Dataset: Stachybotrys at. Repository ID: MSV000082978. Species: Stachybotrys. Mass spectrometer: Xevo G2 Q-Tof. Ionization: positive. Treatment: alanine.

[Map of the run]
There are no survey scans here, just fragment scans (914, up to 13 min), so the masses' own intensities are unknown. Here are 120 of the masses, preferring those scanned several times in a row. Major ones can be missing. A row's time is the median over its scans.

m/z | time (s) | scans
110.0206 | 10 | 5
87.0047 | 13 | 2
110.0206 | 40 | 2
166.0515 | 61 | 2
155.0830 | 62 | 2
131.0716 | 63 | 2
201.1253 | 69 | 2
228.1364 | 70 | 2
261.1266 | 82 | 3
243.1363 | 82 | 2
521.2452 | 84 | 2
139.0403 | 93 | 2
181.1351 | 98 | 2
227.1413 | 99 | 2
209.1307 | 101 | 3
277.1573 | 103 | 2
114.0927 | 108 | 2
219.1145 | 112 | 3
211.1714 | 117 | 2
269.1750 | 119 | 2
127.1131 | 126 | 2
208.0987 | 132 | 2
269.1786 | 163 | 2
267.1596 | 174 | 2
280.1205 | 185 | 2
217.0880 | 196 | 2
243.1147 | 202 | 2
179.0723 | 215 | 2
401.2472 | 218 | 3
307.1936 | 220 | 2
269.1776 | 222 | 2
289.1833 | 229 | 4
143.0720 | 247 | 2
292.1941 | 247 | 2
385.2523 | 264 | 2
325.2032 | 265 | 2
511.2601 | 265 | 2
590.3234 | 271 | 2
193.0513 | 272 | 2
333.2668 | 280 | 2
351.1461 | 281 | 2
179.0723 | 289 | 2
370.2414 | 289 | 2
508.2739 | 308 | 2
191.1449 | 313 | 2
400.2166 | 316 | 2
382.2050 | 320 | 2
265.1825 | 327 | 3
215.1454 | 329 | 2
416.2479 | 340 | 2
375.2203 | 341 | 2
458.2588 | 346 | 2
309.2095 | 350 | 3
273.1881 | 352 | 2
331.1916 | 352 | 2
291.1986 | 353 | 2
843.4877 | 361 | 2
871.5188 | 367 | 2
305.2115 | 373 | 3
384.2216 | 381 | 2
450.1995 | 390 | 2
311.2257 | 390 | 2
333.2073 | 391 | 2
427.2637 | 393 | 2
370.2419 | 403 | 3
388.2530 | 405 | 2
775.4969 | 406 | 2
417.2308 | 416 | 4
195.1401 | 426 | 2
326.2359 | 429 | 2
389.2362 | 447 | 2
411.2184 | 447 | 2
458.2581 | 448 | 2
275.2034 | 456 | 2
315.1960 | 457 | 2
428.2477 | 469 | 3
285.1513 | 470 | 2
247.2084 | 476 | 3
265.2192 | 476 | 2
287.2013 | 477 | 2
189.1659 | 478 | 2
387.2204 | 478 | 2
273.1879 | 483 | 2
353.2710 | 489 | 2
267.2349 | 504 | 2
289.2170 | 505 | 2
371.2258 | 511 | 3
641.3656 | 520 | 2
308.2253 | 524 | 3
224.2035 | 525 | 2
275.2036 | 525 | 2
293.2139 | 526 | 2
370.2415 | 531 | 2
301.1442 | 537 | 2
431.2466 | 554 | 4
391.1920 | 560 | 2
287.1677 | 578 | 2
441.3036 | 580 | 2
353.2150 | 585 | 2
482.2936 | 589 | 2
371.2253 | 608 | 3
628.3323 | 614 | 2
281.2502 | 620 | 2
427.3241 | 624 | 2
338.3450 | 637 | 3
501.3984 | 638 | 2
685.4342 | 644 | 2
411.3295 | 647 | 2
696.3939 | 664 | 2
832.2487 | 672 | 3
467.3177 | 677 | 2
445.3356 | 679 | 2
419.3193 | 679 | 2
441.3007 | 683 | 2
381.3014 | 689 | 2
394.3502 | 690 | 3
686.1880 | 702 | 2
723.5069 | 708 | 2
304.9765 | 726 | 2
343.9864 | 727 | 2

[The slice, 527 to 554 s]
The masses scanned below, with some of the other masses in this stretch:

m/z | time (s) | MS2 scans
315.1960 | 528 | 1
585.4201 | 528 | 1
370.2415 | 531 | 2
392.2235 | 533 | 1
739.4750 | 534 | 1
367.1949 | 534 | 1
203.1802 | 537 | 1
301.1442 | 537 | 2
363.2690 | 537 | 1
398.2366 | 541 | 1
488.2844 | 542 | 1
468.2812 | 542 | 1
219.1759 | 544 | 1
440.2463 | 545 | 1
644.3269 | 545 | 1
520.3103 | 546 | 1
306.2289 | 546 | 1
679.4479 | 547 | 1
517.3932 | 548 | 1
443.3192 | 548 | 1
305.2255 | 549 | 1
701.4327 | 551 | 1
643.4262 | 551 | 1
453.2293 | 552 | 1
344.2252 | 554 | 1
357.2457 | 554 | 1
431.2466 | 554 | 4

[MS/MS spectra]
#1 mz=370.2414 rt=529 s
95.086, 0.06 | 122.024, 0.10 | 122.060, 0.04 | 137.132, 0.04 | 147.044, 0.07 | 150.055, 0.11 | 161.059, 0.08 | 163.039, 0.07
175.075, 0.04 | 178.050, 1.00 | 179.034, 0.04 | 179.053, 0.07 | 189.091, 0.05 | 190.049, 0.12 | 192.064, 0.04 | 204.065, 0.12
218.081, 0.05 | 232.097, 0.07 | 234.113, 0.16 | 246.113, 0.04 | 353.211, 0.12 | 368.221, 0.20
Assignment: Ion formula C23H32NO3+; adduct and structure open. Class: Prenol lipids.
Peaks:
95.086: C7H11+
122.024: C6H4NO2+
137.132: C10H17+
147.044: C9H7O2+
150.055: C8H8NO2+
161.059: C10H9O2+
163.039: C9H7O3+
175.075: C11H11O2+ loss of C12H21NO
178.050: C9H8NO3+ loss of C14H24
189.091: C12H13O2+ loss of C11H19NO
190.049: C10H8NO3+ loss of C13H24
204.065: C11H10NO3+ loss of C12H22
218.081: C12H12NO3+ loss of C11H20
232.097: C13H14NO3+ loss of C10H18
234.113: C13H16NO3+ loss of C10H16
246.113: C14H16NO3+ loss of C9H16
353.211: C23H29O3+ loss of NH3

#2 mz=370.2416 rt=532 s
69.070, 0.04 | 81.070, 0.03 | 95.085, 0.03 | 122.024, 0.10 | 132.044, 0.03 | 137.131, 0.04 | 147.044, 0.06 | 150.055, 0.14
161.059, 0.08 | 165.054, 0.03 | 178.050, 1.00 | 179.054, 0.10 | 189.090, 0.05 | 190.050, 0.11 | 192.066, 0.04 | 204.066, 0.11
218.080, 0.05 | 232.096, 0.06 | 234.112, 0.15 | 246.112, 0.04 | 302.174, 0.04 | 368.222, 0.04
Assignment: [M+H]+ of C23H31NO3; a weak lead is Chartarutine B, CC(C)=CCCC(C)=CCCC(C)=CCc1c(O)cc2c(c1O)CNC2=O or something close to it.
Candidates for C23H31NO3 [M+H]+, with the chance of each:
Chartarutine B, CC(C)=CCCC(C)=CCCC(C)=CCc1c(O)cc2c(c1O)CNC2=O, p=0.24
not listed, p=0.76
Peaks:
69.070: C5H9+
122.024: C6H4NO2+
147.044: C9H7O2+
150.055: C8H8NO2+
161.059: C10H9O2+
178.050: C9H8NO3+ loss of C14H24
189.090: C12H13O2+ loss of C11H19NO
190.050: C10H8NO3+ loss of C13H24
204.066: C11H10NO3+ loss of C12H22
218.080: C12H12NO3+ loss of C11H20
232.096: C13H14NO3+ loss of C10H18
234.112: C13H16NO3+ loss of C10H16
246.112: C14H16NO3+ loss of C9H16

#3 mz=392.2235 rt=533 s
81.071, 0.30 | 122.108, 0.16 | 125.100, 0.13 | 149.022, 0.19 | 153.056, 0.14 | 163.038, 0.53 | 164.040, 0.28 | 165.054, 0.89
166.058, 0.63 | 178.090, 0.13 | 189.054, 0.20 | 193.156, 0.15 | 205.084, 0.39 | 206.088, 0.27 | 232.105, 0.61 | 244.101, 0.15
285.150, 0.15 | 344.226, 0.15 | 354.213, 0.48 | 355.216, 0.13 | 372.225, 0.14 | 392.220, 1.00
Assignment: Appears at about the same time as scan 2, and the two masses fit one molecule, C23H31NO3, as [M+H]+ there and [M+Na]+ here. The ion is then C23H31NNaO3+.
Peaks:
81.071: C6H9+
149.022: C8H5O3+
153.056: C11H7N+•
163.038: C9H7O3+
165.054: C9H9O3+
189.054: C11H9O3+
193.156: C11H22NaO+ loss of C12H9NO2
392.220: C23H31NNaO3+ precursor

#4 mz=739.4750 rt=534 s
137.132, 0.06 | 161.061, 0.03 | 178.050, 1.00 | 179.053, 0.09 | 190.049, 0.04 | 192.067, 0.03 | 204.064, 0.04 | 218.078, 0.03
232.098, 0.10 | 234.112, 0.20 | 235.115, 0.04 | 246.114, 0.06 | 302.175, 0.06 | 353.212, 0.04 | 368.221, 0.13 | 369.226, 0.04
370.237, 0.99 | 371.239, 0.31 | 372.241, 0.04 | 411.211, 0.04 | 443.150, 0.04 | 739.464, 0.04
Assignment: Comes out with scan 2, and the two masses fit one molecule, C23H31NO3, as [M+H]+ there and [2M+H]+ here. The ion is then C46H63N2O6+.
Peaks:
137.132: C10H17+
178.050: C9H8NO3+
204.064: C11H10NO3+
232.098: C13H14NO3+
234.112: C13H16NO3+
302.175: C18H24NO3+
353.212: C23H29O3+
368.221: C23H30NO3+
370.237: C23H32NO3+
739.464: C46H63N2O6+ precursor

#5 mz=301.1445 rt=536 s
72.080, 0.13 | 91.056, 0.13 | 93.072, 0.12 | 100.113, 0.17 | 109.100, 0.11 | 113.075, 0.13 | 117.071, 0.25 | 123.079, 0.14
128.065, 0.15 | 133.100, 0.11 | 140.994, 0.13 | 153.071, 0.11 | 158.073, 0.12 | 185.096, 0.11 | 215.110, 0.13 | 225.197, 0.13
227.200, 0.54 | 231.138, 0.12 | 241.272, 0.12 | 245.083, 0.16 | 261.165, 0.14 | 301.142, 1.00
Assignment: Ion formula C16H22NaO4+; adduct and structure open. This scan alone may not settle the call.

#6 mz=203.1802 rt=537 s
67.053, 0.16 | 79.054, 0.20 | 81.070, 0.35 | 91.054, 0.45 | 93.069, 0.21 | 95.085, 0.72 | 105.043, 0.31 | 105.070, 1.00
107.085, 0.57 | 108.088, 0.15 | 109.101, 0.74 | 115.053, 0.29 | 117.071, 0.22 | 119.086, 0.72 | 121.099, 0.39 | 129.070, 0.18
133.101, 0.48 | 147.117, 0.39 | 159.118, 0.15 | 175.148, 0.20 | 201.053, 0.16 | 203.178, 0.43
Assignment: Ion formula C15H23+; adduct and structure open.
Peaks:
67.053: C5H7+ loss of C10H16
79.054: C6H7+ loss of C9H16
81.070: C6H9+ loss of C9H14
91.054: C7H7+ loss of C8H16
93.069: C7H9+ loss of C8H14
95.085: C7H11+ loss of C8H12
105.070: C8H9+ loss of C7H14
107.085: C8H11+ loss of C7H12
109.101: C8H13+ loss of C7H10
117.071: C9H9+ loss of C6H14
119.086: C9H11+ loss of C6H12
133.101: C10H13+ loss of C5H10
147.117: C11H15+ loss of C4H8
175.148: C13H19+ loss of C2H4
203.178: C15H23+ precursor

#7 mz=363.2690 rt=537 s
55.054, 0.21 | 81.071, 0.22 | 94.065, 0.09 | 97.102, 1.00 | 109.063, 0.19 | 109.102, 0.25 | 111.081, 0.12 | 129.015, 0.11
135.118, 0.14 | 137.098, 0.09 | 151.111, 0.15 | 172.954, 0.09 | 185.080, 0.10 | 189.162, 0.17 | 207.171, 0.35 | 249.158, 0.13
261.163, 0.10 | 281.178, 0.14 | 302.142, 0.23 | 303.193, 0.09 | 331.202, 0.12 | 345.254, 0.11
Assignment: Best ion formula, uncertain: C21H35N2O3+. This scan alone may not settle the call.
Candidates for C21H35N2O3 [M]+, with the chance of each:
Lapyrium, CCCCCCCCCCCC(=O)OCCNC(=O)C[n+]1ccccc1, p=0.34
not listed, p=0.66
Peaks:
55.054: C4H7+
94.065: C6H8N+
97.102: C7H13+
111.081: C7H11O+
151.111: C10H15O+
189.162: C14H21+ loss of C7H14N2O3
249.158: C14H21N2O2+ loss of C7H14O
281.178: C19H23NO+•
303.193: C19H27O3+ loss of C2H8N2
345.254: C21H33N2O2+ loss of H2O

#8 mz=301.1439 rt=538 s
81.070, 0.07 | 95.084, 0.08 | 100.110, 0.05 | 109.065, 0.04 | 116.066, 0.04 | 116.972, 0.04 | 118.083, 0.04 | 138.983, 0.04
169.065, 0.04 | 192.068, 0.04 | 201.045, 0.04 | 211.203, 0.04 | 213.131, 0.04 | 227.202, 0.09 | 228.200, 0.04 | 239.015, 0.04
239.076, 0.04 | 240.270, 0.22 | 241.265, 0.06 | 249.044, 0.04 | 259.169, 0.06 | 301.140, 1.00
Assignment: Low-mass fragments fit 109.065 C7H9O+, 81.070 C6H9+. No confident formula. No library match.

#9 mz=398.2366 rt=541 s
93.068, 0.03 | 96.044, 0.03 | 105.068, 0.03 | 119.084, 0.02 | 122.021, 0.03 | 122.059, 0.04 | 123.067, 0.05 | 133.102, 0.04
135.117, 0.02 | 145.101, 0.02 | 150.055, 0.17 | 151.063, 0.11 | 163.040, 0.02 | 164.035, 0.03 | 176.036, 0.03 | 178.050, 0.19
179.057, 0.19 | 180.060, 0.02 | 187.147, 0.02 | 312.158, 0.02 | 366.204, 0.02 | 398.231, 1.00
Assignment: Ion C24H32NO4+, likely [M+H]+ of C24H31NO4; structure open.
Peaks:
96.044: C5H6NO+
122.059: C7H8NO+
123.067: C7H9NO+•
135.117: C10H15+
145.101: C11H13+
150.055: C8H8NO2+
151.063: C8H9NO2+•
164.035: C8H6NO3+
178.050: C9H8NO3+
179.057: C9H9NO3+•
187.147: C14H19+
312.158: C19H22NO3+ loss of C5H10O
366.204: C23H28NO3+ loss of CH4O
398.231: C24H32NO4+ precursor

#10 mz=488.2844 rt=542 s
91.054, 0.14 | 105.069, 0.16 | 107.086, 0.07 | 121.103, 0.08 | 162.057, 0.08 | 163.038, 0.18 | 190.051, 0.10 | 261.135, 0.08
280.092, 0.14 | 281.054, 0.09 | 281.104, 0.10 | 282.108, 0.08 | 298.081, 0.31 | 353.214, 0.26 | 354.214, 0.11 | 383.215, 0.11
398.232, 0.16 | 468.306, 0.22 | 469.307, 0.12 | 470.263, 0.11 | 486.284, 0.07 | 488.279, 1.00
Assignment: Low-mass fragments fit 107.086 C8H11+, 91.054 C7H7+. Commonly read as 91.054 (benzyl or tropylium), though other structures fit. No confident formula. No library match.

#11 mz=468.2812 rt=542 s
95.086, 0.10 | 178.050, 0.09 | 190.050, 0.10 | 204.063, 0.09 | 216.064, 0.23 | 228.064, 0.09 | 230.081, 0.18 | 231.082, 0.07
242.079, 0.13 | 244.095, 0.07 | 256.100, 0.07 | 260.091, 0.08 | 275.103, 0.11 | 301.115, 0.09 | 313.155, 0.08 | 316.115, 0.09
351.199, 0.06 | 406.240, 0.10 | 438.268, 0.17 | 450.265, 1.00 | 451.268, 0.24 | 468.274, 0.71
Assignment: Best ion formula, uncertain: C28H38NO5+.
Peaks:
95.086: C7H11+
178.050: C9H8NO3+
190.050: C10H8NO3+
216.064: C12H10NO3+
228.064: C13H10NO3+
230.081: C13H12NO3+
242.079: C14H12NO3+
244.095: C14H14NO3+
260.091: C14H14NO4+
316.115: C17H18NO5+ loss of C11H20
450.265: C28H36NO4+ loss of H2O
468.274: C28H38NO5+ precursor

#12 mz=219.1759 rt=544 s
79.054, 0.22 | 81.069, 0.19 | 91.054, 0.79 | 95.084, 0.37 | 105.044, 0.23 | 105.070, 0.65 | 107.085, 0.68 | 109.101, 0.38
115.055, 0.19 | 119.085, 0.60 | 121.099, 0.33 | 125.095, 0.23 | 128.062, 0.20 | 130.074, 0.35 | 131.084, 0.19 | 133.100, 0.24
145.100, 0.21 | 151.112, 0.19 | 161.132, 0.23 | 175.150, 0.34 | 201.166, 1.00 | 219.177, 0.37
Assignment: Ion formula C15H23O+; adduct and structure open.
Peaks:
79.054: C6H7+ loss of C9H16O
81.069: C6H9+ loss of C9H14O
91.054: C7H7+ loss of C8H16O
95.084: C7H11+ loss of C8H12O
105.070: C8H9+ loss of C7H14O
107.085: C8H11+ loss of C7H12O
109.101: C8H13+ loss of C7H10O
115.055: C9H7+
119.085: C9H11+ loss of C6H12O
125.095: C8H13O+ loss of C7H10
133.100: C10H13+ loss of C5H10O
145.100: C11H13+ loss of C4H10O
151.112: C10H15O+ loss of C5H8
161.132: C12H17+ loss of C3H6O

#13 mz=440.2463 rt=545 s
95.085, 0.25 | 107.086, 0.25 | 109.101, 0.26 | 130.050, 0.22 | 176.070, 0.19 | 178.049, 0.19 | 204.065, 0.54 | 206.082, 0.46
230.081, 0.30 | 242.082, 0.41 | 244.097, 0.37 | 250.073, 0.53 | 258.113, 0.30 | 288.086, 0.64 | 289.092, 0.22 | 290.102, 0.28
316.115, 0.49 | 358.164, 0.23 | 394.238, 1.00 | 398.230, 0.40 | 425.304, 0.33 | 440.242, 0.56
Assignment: Best ion formula, uncertain: C26H34NO5+.
Candidates, with the chance of each:
CC(C(=O)O)N1Cc2c(cc(O)c3c2OC2(C3)C(C)CCC3C(C)(C)C(O)CCC32C)C1=O as [M+H-H2O]+, p=0.07
C=C1CCCC2C1(C)CCC(C)C2(C)Cc1c(OC(C)=O)c(OC(C)=O)cc2ncoc12 as [M+H]+, p=0.06
not listed, p=0.87
Peaks:
95.085: C7H11+
107.086: C8H11+
109.101: C8H13+
130.050: C5H8NO3+
176.070: C10H10NO2+
178.049: C9H8NO3+
204.065: C11H10NO3+
230.081: C13H12NO3+
242.082: C14H12NO3+ loss of C12H22O2
244.097: C14H14NO3+ loss of C12H20O2
258.113: C15H16NO3+ loss of C11H18O2
288.086: C15H14NO5+ loss of C11H20
289.092: C15H15NO5+•
290.102: C15H16NO5+ loss of C11H18
316.115: C17H18NO5+ loss of C9H16
358.164: C20H24NO5+ loss of C6H10
394.238: C25H32NO3+ loss of CH2O2
398.230: C24H32NO4+ loss of C2H2O
440.242: C26H34NO5+ precursor

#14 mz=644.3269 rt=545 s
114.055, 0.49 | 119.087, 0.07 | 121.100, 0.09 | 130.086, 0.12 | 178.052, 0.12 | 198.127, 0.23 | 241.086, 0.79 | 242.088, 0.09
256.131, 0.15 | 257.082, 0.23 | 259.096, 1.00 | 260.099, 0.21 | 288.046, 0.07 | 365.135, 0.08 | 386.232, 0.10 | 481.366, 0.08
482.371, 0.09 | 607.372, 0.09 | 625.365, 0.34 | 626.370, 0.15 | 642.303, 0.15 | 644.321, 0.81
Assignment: Low-mass fragments fit 130.086 C6H12NO2+, 114.055 C5H8NO2+. No confident formula. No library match.

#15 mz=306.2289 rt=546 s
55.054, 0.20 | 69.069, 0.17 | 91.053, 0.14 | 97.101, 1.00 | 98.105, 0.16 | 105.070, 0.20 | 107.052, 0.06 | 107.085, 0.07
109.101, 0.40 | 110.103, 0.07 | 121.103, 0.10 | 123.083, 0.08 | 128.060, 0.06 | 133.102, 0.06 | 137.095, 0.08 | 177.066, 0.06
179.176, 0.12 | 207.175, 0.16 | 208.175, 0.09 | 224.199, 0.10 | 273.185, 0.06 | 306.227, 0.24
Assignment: Low-mass fragments fit 105.070 C8H9+, 97.101 C7H13+, 69.069 C5H9+, 55.054 C4H7+. Tentative formulas, best first: C15H32NO5+ 0.17; C19H32NS+ 0.10. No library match.

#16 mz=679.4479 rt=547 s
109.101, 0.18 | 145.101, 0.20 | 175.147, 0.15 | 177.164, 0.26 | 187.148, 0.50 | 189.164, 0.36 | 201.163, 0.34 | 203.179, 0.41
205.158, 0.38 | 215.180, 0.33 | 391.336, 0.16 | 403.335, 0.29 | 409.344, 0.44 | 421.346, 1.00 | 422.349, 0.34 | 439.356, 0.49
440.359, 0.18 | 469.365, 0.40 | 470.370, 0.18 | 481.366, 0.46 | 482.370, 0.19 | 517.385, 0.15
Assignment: Ion C38H63O10+, likely [M+H]+ of C38H62O10; structure open.
Peaks:
109.101: C8H13+
145.101: C11H13+
175.147: C13H19+
177.164: C13H21+
187.148: C14H19+
189.164: C14H21+
201.163: C15H21+
203.179: C15H23+
205.158: C14H21O+
215.180: C16H23+
391.336: C29H43+
409.344: C29H45O+
421.346: C30H45O+
439.356: C30H47O2+
469.365: C31H49O3+
481.366: C32H49O3+ loss of C6H14O7
517.385: C32H53O5+ loss of C6H10O5

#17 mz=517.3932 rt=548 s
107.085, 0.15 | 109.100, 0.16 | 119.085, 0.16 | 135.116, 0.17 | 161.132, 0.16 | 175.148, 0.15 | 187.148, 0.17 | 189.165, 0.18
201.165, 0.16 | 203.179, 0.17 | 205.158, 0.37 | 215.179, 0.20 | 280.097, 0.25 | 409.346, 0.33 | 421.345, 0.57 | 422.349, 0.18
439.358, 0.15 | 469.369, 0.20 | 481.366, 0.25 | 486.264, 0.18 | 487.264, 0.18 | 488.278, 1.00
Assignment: Ion C32H53O5+, likely [M+H]+ of C32H52O5; structure open. Class: Prenol lipids.
Peaks:
107.085: C8H11+
109.100: C8H13+
119.085: C9H11+
135.116: C10H15+
161.132: C12H17+
175.148: C13H19+
187.148: C14H19+
189.165: C14H21+
203.179: C15H23+
205.158: C14H21O+
215.179: C16H23+
409.346: C29H45O+ loss of C3H8O4
421.345: C30H45O+
439.358: C30H47O2+ loss of C2H6O3
469.369: C31H49O3+ loss of CH4O2
481.366: C32H49O3+ loss of 2 H2O

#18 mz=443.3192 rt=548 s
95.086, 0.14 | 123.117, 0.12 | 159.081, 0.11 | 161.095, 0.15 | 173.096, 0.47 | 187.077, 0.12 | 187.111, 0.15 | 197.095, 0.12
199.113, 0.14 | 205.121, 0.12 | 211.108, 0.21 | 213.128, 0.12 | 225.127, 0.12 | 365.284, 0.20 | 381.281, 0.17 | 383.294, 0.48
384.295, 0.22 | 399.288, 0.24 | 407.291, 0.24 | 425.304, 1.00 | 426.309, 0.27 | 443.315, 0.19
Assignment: Ion formula C28H43O4+; adduct and structure open.
Peaks:
95.086: C7H11+
123.117: C9H15+
159.081: C11H11O+
161.095: C11H13O+
173.096: C12H13O+
187.111: C13H15O+
197.095: C14H13O+
205.121: C13H17O2+
213.128: C15H17O+
225.127: C16H17O+
365.284: C26H37O+ loss of C2H6O3
383.294: C26H39O2+ loss of C2H4O2
399.288: C26H39O3+ loss of C2H4O
407.291: C28H39O2+ loss of 2 H2O
425.304: C28H41O3+ loss of H2O
443.315: C28H43O4+ precursor

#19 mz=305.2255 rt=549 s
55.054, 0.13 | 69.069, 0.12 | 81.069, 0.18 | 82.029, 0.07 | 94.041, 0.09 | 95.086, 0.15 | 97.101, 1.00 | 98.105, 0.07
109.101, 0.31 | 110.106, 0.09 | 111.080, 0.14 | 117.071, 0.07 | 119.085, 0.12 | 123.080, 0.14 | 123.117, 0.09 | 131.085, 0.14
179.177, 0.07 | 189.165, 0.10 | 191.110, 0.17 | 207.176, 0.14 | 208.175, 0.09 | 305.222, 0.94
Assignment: Low-mass fragments fit 131.085 C10H11+, 123.117 C9H15+, 119.085 C9H11+, 117.071 C9H9+, 109.101 C8H13+, 97.101 C7H13+, 95.086 C7H11+, 82.029 C4H4NO+, 81.069 C6H9+, 69.069 C5H9+, 55.054 C4H7+. Tentative formulas, best first: C18H29N2O2+ 0.44; C16H34O3P+ 0.10. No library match.

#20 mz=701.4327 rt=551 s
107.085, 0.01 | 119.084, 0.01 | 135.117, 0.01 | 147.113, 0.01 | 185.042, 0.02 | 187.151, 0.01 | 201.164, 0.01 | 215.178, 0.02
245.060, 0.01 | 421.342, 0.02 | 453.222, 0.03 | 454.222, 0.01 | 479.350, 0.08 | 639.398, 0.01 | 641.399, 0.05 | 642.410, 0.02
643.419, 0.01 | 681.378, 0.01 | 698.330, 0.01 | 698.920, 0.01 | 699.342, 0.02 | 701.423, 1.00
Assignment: Appears at about the same time as scan 16, and together they fit one molecule, C38H62O10, as [M+H]+ there and [M+Na]+ here. The ion is then C38H62NaO10+.
Peaks:
107.085: C8H11+
135.117: C10H15+
185.042: C6H10NaO5+
201.164: C15H21+
215.178: C16H23+
245.060: C17H9O2+
421.342: C28H46NaO+
453.222: C25H34NaO6+
454.222: C23H34O9+•
641.399: C36H58NaO8+ loss of C2H4O2
701.423: C38H62NaO10+ precursor

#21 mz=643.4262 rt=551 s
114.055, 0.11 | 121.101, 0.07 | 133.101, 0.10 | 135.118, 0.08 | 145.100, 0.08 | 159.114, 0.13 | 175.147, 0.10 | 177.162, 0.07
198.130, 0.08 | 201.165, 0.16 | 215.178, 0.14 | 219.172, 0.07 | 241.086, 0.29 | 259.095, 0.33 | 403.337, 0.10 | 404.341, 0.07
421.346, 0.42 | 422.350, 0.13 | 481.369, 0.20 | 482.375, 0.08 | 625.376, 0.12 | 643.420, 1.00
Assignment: Comes out with scan 16, and together they fit one molecule, C38H62O10, as [M+H]+ there and [M+H-2H2O]+ here. That would make the ion C38H59O8+.
Peaks:
121.101: C9H13+
133.101: C10H13+
145.100: C11H13+
175.147: C13H19+
177.162: C13H21+
201.165: C15H21+
215.178: C16H23+
241.086: C15H13O3+
259.095: C15H15O4+
403.337: C30H43+
404.341: C30H44+•
421.346: C30H45O+
481.369: C32H49O3+ loss of C6H10O5
643.420: C38H59O8+ precursor

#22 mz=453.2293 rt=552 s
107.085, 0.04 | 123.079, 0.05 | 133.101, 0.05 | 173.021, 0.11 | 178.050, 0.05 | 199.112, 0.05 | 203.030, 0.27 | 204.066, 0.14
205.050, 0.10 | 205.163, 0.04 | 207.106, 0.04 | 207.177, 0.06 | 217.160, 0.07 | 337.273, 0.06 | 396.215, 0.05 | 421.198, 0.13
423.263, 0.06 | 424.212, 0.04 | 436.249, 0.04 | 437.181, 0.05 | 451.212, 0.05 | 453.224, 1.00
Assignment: Best ion formula, uncertain: C25H34NaO6+.

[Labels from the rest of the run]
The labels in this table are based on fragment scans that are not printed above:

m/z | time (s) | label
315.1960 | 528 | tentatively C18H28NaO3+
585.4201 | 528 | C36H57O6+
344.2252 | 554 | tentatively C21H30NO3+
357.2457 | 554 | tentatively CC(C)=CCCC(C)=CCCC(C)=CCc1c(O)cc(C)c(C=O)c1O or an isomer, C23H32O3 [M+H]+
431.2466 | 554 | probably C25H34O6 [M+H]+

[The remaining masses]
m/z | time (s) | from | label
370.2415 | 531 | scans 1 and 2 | tentatively Chartarutine B or an isomer, C23H31NO3 [M+H]+
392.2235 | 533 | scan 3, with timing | probably [M+Na]+ of the molecule that gives 370.2415 (tentatively Chartarutine B or an isomer)
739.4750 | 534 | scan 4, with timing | probably [2M+H]+ of the molecule that gives 370.2415 (tentatively Chartarutine B or an isomer)
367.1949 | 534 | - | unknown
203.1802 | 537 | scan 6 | C15H23+
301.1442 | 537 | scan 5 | probably C16H22NaO4+
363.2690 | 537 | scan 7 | tentatively C21H35N2O3+
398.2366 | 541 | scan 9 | probably C24H31NO4 [M+H]+
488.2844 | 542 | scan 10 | unknown
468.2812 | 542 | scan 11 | tentatively C28H38NO5+
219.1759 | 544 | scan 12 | C15H23O+
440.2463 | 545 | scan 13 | tentatively C26H34NO5+
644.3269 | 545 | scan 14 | unknown
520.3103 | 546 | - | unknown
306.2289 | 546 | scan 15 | unknown
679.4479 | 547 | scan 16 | probably C38H62O10 [M+H]+
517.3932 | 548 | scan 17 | probably C32H52O5 [M+H]+
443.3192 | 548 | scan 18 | C28H43O4+
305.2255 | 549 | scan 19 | unknown
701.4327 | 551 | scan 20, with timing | probably [M+Na]+ of the molecule that gives 679.4479 (C38H62O10)
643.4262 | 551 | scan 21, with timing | probably [M+H-2H2O]+ of the molecule that gives 679.4479 (C38H62O10)
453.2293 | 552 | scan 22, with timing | probably [M+Na]+ of the molecule that gives 431.2466 (C25H34O6)

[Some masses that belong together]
- At 531 s, 3 masses probably come from one molecule, tentatively Chartarutine B or an isomer (C23H31NO3): 370.2415 [M+H]+, 392.2235 [M+Na]+ and 739.4750 [2M+H]+.
- At 547 s, 3 masses probably come from one molecule, C38H62O10: 679.4479 [M+H]+, 701.4327 [M+Na]+ and 643.4262 [M+H-2H2O]+.
- At 554 s, 2 masses probably come from one molecule, C25H34O6: 431.2466 [M+H]+ and 453.2293 [M+Na]+.